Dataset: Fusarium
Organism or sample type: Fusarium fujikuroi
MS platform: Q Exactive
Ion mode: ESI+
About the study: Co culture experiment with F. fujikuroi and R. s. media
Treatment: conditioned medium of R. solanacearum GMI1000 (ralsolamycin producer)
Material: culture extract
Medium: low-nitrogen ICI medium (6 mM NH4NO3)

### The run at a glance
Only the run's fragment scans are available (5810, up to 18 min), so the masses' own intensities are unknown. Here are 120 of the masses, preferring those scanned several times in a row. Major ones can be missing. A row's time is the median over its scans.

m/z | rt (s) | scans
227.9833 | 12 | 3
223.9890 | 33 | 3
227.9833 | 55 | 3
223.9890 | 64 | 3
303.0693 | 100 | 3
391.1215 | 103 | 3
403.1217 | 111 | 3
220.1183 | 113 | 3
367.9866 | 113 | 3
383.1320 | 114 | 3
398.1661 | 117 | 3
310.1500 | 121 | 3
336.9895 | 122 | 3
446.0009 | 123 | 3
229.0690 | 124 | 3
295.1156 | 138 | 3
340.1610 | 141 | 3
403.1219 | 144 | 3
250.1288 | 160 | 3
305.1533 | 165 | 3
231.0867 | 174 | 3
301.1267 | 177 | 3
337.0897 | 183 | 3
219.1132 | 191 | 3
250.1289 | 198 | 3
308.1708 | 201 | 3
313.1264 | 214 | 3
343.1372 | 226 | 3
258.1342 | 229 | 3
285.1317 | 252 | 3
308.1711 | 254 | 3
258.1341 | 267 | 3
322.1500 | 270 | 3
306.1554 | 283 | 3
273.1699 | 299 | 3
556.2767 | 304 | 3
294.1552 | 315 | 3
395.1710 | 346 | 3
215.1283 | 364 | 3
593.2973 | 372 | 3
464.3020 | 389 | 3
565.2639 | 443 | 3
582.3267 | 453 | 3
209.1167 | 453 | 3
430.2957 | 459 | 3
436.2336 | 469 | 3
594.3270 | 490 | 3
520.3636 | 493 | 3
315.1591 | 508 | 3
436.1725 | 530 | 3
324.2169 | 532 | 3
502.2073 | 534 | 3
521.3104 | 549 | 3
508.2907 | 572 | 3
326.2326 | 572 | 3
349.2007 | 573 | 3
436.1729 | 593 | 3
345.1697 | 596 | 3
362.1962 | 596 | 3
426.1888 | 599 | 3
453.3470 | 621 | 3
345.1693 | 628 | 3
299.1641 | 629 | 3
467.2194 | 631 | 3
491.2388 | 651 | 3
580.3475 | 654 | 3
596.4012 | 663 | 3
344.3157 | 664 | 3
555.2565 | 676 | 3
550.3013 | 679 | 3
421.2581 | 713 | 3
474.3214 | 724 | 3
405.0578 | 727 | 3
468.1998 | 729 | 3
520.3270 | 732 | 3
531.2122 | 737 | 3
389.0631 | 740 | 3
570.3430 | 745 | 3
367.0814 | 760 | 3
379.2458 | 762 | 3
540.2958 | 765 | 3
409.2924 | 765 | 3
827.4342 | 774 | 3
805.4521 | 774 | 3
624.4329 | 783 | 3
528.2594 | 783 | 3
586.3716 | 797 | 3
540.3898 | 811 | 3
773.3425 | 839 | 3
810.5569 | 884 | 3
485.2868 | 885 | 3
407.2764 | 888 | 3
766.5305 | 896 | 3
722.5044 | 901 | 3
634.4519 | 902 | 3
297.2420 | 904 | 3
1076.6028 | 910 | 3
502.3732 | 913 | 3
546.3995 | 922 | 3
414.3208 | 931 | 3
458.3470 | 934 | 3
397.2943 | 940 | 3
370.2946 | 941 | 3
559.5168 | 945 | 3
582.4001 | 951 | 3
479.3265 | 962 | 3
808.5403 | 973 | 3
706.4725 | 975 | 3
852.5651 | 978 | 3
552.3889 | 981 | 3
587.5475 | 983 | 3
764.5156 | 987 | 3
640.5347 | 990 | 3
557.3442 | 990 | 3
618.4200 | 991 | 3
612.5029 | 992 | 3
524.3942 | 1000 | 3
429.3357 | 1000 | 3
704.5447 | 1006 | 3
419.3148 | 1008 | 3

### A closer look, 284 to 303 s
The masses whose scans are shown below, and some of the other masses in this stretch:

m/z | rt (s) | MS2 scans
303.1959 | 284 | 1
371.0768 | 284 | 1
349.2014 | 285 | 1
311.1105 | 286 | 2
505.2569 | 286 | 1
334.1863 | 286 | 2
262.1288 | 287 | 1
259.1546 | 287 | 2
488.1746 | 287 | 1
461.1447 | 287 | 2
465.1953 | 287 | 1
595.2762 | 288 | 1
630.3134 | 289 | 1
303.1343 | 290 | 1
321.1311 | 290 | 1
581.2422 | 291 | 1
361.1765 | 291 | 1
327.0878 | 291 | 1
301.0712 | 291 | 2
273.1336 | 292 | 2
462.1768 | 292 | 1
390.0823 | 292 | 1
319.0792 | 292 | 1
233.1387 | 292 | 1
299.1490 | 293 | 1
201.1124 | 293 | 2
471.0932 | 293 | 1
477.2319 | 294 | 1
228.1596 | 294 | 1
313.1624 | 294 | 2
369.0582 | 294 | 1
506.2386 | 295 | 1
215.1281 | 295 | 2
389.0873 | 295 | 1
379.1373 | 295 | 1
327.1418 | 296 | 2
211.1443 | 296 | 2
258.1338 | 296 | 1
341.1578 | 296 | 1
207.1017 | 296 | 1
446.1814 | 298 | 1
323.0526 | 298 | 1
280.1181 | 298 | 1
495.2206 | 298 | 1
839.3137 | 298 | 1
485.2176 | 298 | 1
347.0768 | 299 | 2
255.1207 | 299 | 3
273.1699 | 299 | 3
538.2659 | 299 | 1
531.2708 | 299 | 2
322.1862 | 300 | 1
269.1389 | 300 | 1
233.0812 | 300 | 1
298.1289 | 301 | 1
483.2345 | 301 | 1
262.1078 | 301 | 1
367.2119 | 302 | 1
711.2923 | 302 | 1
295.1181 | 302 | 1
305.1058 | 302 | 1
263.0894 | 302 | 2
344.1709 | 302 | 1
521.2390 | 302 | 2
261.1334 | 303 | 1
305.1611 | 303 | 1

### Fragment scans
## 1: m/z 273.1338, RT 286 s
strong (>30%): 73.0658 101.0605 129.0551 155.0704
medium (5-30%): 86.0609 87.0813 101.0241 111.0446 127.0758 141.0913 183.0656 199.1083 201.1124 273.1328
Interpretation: Tentative composition C13H21O6+. This ion alone may not settle the call. Estimated probability 0.72.
Peaks: 73.0658: C4H9O+ | 87.0813: C5H11O+ | 101.0241: C4H5O3+ | 101.0605: C5H9O2+ | 111.0446: C6H7O2+ | 127.0758: C7H11O2+ | 129.0551: C6H9O3+ | 141.0913: C8H13O2+ | 155.0704: C8H11O3+ | 183.0656: C9H11O4+ loss of C4H10O2 | 201.1124: C10H17O4+ loss of C3H4O2 | 273.1328: precursor

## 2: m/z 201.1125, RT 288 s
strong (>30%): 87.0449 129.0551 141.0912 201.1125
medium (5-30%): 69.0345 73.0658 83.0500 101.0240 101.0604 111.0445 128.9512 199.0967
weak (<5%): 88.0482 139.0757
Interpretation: Composition C10H17O4+; not identified further. Estimated probability 0.97.
Ranked candidates for C10H16O4 [M+H]+: 1,6-dioxacyclododecane-7,12-dione, O=C1CCCCC(=O)OCCCCO1: 10% | something else: 90%
Peaks: 69.0345: C4H5O+ | 73.0658: C4H9O+ | 83.0500: C5H7O+ | 87.0449: C4H7O2+ | 101.0240: C4H5O3+ | 101.0604: C5H9O2+ | 111.0445: C6H7O2+ loss of C4H10O2 | 129.0551: C6H9O3+ loss of C4H8O | 141.0912: C8H13O2+ loss of C2H4O2 | 201.1125: precursor

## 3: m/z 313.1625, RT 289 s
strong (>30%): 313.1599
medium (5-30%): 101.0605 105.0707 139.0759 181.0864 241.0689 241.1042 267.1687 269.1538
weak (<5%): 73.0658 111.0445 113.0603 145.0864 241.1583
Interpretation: Low-mass fragments fit 145.0864 C7H13O3+, 113.0603 C6H9O2+, 111.0445 C6H7O2+, 105.0707 C8H9+, 101.0605 C5H9O2+, 73.0658 C4H9O+.

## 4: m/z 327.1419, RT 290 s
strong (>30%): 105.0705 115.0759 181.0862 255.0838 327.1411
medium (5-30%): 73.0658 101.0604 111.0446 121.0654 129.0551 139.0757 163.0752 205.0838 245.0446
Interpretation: Low-mass fragments fit 129.0551 C6H9O3+, 115.0759 C6H11O2+, 111.0446 C6H7O2+, 105.0705 C8H9+, 101.0604 C5H9O2+, 73.0658 C4H9O+.

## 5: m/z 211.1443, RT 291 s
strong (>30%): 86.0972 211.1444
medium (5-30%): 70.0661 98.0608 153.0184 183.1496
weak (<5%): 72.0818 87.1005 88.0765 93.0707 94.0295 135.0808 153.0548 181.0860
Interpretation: Composition C11H19N2O2+; not identified further. Estimated probability 1.00. Likely class: Carboxylic acids and derivatives.
Peaks: 70.0661: C4H8N+ | 72.0818: C4H10N+ | 86.0972: C5H12N+ | 88.0765: C4H10NO+ | 93.0707: C7H9+ | 94.0295: C5H4NO+ | 98.0608: C5H8NO+ | 183.1496: C10H19N2O+ loss of CO | 211.1444: precursor

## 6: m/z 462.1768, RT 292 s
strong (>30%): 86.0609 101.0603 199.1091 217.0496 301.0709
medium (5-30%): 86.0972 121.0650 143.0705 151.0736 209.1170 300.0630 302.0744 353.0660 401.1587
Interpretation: Low-mass fragments fit 101.0603 C5H9O2+, 86.0972 C5H12N+, 86.0609 C4H8NO+.

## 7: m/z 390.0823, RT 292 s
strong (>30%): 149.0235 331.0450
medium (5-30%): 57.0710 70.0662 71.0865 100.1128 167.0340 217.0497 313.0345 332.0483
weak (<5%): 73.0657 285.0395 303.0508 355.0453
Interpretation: Tentative composition C18H16NO9+. This ion alone may not settle the call. Estimated probability 0.63.
Peaks: 57.0710: C4H9+ | 149.0235: C8H5O3+ | 167.0340: C8H7O4+ | 217.0497: C12H9O4+ | 313.0345: C16H9O7+ loss of C2H7NO2 | 331.0450: C16H11O8+ loss of C2H5NO | 355.0453: C18H11O8+ loss of H2O + NH3

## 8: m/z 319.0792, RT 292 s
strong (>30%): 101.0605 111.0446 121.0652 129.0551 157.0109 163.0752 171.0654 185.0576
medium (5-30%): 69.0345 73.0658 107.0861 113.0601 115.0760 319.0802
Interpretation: Low-mass fragments fit 129.0551 C6H9O3+, 115.0760 C6H11O2+, 113.0601 C6H9O2+, 111.0446 C6H7O2+, 107.0861 C8H11+, 101.0605 C5H9O2+, 73.0658 C4H9O+, 69.0345 C4H5O+.

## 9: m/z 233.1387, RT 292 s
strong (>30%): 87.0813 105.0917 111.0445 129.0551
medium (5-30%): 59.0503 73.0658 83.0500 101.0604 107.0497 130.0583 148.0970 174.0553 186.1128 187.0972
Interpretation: Tentative composition C11H21O5+. Estimated probability 0.65.
Peaks: 59.0503: C3H7O+ | 73.0658: C4H9O+ | 83.0500: C5H7O+ | 87.0813: C5H11O+ | 101.0604: C5H9O2+ | 105.0917: C5H13O2+ | 107.0497: C7H7O+ | 111.0445: C6H7O2+ | 129.0551: C6H9O3+ | 187.0972: C9H15O4+ loss of C2H6O

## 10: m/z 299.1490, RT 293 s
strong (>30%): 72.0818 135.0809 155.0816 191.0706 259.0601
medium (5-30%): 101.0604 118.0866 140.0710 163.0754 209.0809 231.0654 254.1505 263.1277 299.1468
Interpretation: Tentative composition C15H23O6+. This ion alone may not settle the call. Much of the strong signal is not assigned to this ion.

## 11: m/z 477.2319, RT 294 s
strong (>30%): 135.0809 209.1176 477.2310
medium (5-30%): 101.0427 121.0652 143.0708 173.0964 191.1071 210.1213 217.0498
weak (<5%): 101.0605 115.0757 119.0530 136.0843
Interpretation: Low-mass fragments fit 143.0708 C7H11O3+.

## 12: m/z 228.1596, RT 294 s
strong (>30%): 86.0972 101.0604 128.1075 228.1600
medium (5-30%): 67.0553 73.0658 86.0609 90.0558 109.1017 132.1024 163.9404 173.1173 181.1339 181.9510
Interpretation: Tentative composition C12H22NO3+. The call may need more than this one scan. Estimated probability 0.81.
Peaks: 67.0553: C5H7+ | 73.0658: C4H9O+ | 86.0609: C4H8NO+ | 86.0972: C5H12N+ | 90.0558: C3H8NO2+ | 101.0604: C5H9O2+ | 109.1017: C8H13+ | 128.1075: C7H14NO+ | 132.1024: C6H14NO2+ loss of C6H8O | 173.1173: C9H17O3+ loss of C3H5N | 228.1600: precursor

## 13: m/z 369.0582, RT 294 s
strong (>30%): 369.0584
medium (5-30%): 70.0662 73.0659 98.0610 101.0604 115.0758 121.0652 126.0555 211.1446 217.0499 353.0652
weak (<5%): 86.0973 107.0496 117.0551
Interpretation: Low-mass fragments fit 126.0555 C6H8NO2+, 117.0551 C5H9O3+, 115.0758 C6H11O2+, 107.0496 C7H7O+, 101.0604 C5H9O2+, 98.0610 C5H8NO+, 86.0973 C5H12N+, 73.0659 C4H9O+, 70.0662 C4H8N+.

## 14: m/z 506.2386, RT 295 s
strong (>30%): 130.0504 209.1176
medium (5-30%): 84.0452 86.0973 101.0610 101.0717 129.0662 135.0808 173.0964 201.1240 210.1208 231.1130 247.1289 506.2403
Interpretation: Low-mass fragments fit 130.0504 C5H8NO3+, 129.0662 C5H9N2O2+, 101.0717 C4H9N2O+, 86.0973 C5H12N+, 84.0452 C4H6NO+. Tentative formulas, best first: C27H32N5O5+ 0.09.

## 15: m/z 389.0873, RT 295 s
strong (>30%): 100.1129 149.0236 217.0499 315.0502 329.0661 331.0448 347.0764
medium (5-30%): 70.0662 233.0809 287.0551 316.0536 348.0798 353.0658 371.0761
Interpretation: Losses from the precursor: C2H4O2 to 329.0661. Low-mass fragments fit 100.1129 C6H14N+, 70.0662 C4H8N+.

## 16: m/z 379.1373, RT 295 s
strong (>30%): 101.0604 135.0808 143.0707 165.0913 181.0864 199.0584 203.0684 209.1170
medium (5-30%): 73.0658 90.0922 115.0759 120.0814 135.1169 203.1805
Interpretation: Low-mass fragments fit 143.0707 C7H11O3+, 135.1169 C10H15+, 120.0814 C8H10N+, 115.0759 C6H11O2+, 101.0604 C5H9O2+, 90.0922 C4H12NO+, 73.0658 C4H9O+.

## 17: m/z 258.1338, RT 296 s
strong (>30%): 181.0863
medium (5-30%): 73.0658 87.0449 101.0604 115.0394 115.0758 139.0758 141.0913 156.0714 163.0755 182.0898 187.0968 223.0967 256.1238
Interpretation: Ion C12H20NO5+, likely [M+NH4]+ of C12H16O5; structure open. Estimated probability 0.95.
Peaks: 73.0658: C4H9O+ | 87.0449: C4H7O2+ | 101.0604: C5H9O2+ | 115.0394: C5H7O3+ | 115.0758: C6H11O2+ | 139.0758: C8H11O2+ | 141.0913: C8H13O2+ | 163.0755: C10H11O2+ | 181.0863: C10H13O3+ loss of C2H7NO2 | 187.0968: C9H15O4+ loss of C3H5NO | 223.0967: C12H15O4+ loss of H2O + NH3

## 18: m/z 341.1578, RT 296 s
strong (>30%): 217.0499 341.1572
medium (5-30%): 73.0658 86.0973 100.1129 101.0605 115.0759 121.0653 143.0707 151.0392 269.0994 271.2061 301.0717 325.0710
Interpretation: Low-mass fragments fit 115.0759 C6H11O2+, 101.0605 C5H9O2+, 100.1129 C6H14N+, 86.0973 C5H12N+, 73.0658 C4H9O+.

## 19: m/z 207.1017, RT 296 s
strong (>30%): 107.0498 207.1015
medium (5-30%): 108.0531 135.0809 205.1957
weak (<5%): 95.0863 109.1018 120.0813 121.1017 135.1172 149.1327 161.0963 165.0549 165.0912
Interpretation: Composition C12H15O3+; not identified further. Estimated probability 0.99.
Peaks: 107.0498: C7H7O+ | 109.1018: C8H13+ loss of C4H2O3 | 161.0963: C11H13O+ loss of CH2O2 | 207.1015: precursor

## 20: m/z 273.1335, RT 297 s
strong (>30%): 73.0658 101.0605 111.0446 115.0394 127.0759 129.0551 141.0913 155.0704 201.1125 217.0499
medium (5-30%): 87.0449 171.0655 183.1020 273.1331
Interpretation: Tentative composition C13H21O6+. This ion alone may not settle the call. Estimated probability 0.52.
Peaks: 73.0658: C4H9O+ | 87.0449: C4H7O2+ | 101.0605: C5H9O2+ | 111.0446: C6H7O2+ | 115.0394: C5H7O3+ | 127.0759: C7H11O2+ | 129.0551: C6H9O3+ | 141.0913: C8H13O2+ | 155.0704: C8H11O3+ | 171.0655: C8H11O4+ | 183.1020: C10H15O3+ loss of C3H6O3 | 201.1125: C10H17O4+ loss of C3H4O2 | 273.1331: precursor

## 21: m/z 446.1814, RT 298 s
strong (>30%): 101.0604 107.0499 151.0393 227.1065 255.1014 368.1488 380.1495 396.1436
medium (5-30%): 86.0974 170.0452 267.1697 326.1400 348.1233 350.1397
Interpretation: Tentative composition C23H28NO8+. Estimated probability 0.77.
Peaks: 86.0974: C5H12N+ | 101.0604: C5H9O2+ | 107.0499: C7H7O+ | 151.0393: C8H7O3+ | 170.0452: C7H8NO4+ | 227.1065: C15H15O2+ | 255.1014: C16H15O3+ | 326.1400: C19H20NO4+ | 348.1233: C21H18NO4+ | 350.1397: C21H20NO4+ | 368.1488: C21H22NO5+ loss of C2H6O3 | 380.1495: C22H22NO5+ | 396.1436: C22H22NO6+

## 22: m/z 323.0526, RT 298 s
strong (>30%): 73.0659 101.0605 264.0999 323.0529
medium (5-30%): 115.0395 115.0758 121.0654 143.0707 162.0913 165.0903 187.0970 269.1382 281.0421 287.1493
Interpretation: Tentative composition C16H12NaO6+.

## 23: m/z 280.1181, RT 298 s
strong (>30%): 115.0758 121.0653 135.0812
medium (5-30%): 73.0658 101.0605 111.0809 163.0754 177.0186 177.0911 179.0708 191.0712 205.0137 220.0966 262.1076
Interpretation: Tentative composition C14H18NO5+. This ion alone may not settle the call. Estimated probability 0.68.
Peaks: 73.0658: C4H9O+ | 101.0605: C5H9O2+ | 111.0809: C7H11O+ | 115.0758: C6H11O2+ | 163.0754: C10H11O2+ | 177.0186: C9H5O4+ | 177.0911: C11H13O2+ | 179.0708: C10H11O3+ | 191.0712: C11H11O3+ loss of C3H7NO2 | 220.0966: C12H14NO3+ loss of C2H4O2 | 262.1076: C14H16NO4+ loss of H2O

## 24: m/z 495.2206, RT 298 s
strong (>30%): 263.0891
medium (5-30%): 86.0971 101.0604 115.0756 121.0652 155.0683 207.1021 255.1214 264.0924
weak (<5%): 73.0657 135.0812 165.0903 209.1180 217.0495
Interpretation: Low-mass fragments fit 101.0604 C5H9O2+, 86.0971 C5H12N+.

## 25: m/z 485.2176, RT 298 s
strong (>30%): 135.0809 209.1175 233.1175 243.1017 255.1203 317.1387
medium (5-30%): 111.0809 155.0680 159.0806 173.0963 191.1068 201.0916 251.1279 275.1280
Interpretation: Low-mass fragments fit 111.0809 C7H11O+.

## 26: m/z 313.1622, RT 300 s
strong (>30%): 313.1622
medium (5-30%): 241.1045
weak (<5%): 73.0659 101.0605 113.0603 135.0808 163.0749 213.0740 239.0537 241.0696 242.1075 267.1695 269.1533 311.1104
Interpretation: Ion C14H26NaO6+, likely [M+Na]+ of C14H26O6; structure open. This scan alone may not settle the call. Estimated probability 0.88.
Peaks: 73.0659: C4H9O+ | 101.0605: C5H9O2+ | 113.0603: C6H9O2+ | 163.0749: C10H11O2+ | 213.0740: C8H14NaO5+ | 241.0696: C9H14NaO6+ loss of C5H12 | 241.1045: C10H18NaO5+ loss of C4H8O | 313.1622: precursor

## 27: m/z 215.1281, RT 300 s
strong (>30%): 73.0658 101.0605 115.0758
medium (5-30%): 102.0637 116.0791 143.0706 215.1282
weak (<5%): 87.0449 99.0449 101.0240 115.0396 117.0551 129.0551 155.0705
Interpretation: Tentative composition C11H19O4+. Estimated probability 0.53.
Peaks: 73.0658: C4H9O+ | 101.0605: C5H9O2+ | 115.0758: C6H11O2+ | 143.0706: C7H11O3+ loss of C4H8O | 215.1282: precursor

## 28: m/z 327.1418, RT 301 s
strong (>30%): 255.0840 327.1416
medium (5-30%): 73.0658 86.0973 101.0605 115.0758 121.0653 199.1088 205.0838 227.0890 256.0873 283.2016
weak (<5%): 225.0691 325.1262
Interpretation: Low-mass fragments fit 115.0758 C6H11O2+, 101.0605 C5H9O2+, 86.0973 C5H12N+, 73.0658 C4H9O+.

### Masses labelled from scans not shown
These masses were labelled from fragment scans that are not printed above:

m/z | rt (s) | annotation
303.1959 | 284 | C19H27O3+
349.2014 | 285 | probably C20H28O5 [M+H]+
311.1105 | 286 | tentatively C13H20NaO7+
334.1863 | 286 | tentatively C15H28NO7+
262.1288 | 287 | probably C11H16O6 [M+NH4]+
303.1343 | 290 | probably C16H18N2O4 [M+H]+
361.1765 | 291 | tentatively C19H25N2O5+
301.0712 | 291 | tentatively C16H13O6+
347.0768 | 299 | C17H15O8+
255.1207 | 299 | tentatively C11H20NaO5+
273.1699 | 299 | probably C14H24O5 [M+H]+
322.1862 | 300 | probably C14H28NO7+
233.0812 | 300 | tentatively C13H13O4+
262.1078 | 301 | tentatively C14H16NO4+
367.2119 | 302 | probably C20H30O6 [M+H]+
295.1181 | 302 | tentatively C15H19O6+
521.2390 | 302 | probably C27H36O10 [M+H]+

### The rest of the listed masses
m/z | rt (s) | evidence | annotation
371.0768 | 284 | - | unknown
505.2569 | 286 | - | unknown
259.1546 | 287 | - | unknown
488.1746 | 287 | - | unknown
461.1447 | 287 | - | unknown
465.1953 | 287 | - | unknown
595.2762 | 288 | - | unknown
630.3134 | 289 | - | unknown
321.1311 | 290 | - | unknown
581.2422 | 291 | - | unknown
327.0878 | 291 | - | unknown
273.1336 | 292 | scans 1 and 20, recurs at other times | tentatively C13H21O6+ (perhaps background, or a peak's tail)
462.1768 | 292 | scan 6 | unknown
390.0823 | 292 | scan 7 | tentatively C18H16NO9+
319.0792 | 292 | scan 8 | unknown
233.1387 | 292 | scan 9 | tentatively C11H21O5+
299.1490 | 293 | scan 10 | tentatively C15H23O6+ (the spectrum may be mixed)
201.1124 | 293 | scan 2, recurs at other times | C10H17O4+ (perhaps background, or a peak's tail)
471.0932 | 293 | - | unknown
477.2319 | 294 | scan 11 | unknown
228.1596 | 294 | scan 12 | tentatively C12H22NO3+
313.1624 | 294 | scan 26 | probably C14H26O6 [M+Na]+
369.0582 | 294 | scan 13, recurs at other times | unknown (perhaps background, or a peak's tail)
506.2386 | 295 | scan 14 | unknown
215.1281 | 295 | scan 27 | tentatively C11H19O4+
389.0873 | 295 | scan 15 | unknown
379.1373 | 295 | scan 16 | unknown
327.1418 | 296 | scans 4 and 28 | unknown
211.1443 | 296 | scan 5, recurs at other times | C11H19N2O2+ (perhaps background, or a peak's tail)
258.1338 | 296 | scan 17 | probably C12H16O5 [M+NH4]+
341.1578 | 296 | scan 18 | unknown
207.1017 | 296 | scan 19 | C12H15O3+
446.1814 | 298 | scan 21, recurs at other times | tentatively C23H28NO8+ (perhaps background, or a peak's tail)
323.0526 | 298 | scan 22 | tentatively C16H12NaO6+
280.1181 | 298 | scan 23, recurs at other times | tentatively C14H18NO5+ (perhaps background, or a peak's tail)
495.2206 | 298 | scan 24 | unknown
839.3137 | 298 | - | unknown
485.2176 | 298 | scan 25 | unknown
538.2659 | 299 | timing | probably [M+NH4]+ of the molecule that gives 521.2390 (C27H36O10)
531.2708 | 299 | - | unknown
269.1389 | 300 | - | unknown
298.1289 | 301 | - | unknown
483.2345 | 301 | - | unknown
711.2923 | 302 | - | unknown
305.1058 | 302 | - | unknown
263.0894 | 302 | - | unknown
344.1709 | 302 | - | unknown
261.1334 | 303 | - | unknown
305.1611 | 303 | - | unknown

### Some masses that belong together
- At 302 s, 2 masses probably come from one molecule, C27H36O10: 521.2390 [M+H]+ and 538.2659 [M+NH4]+.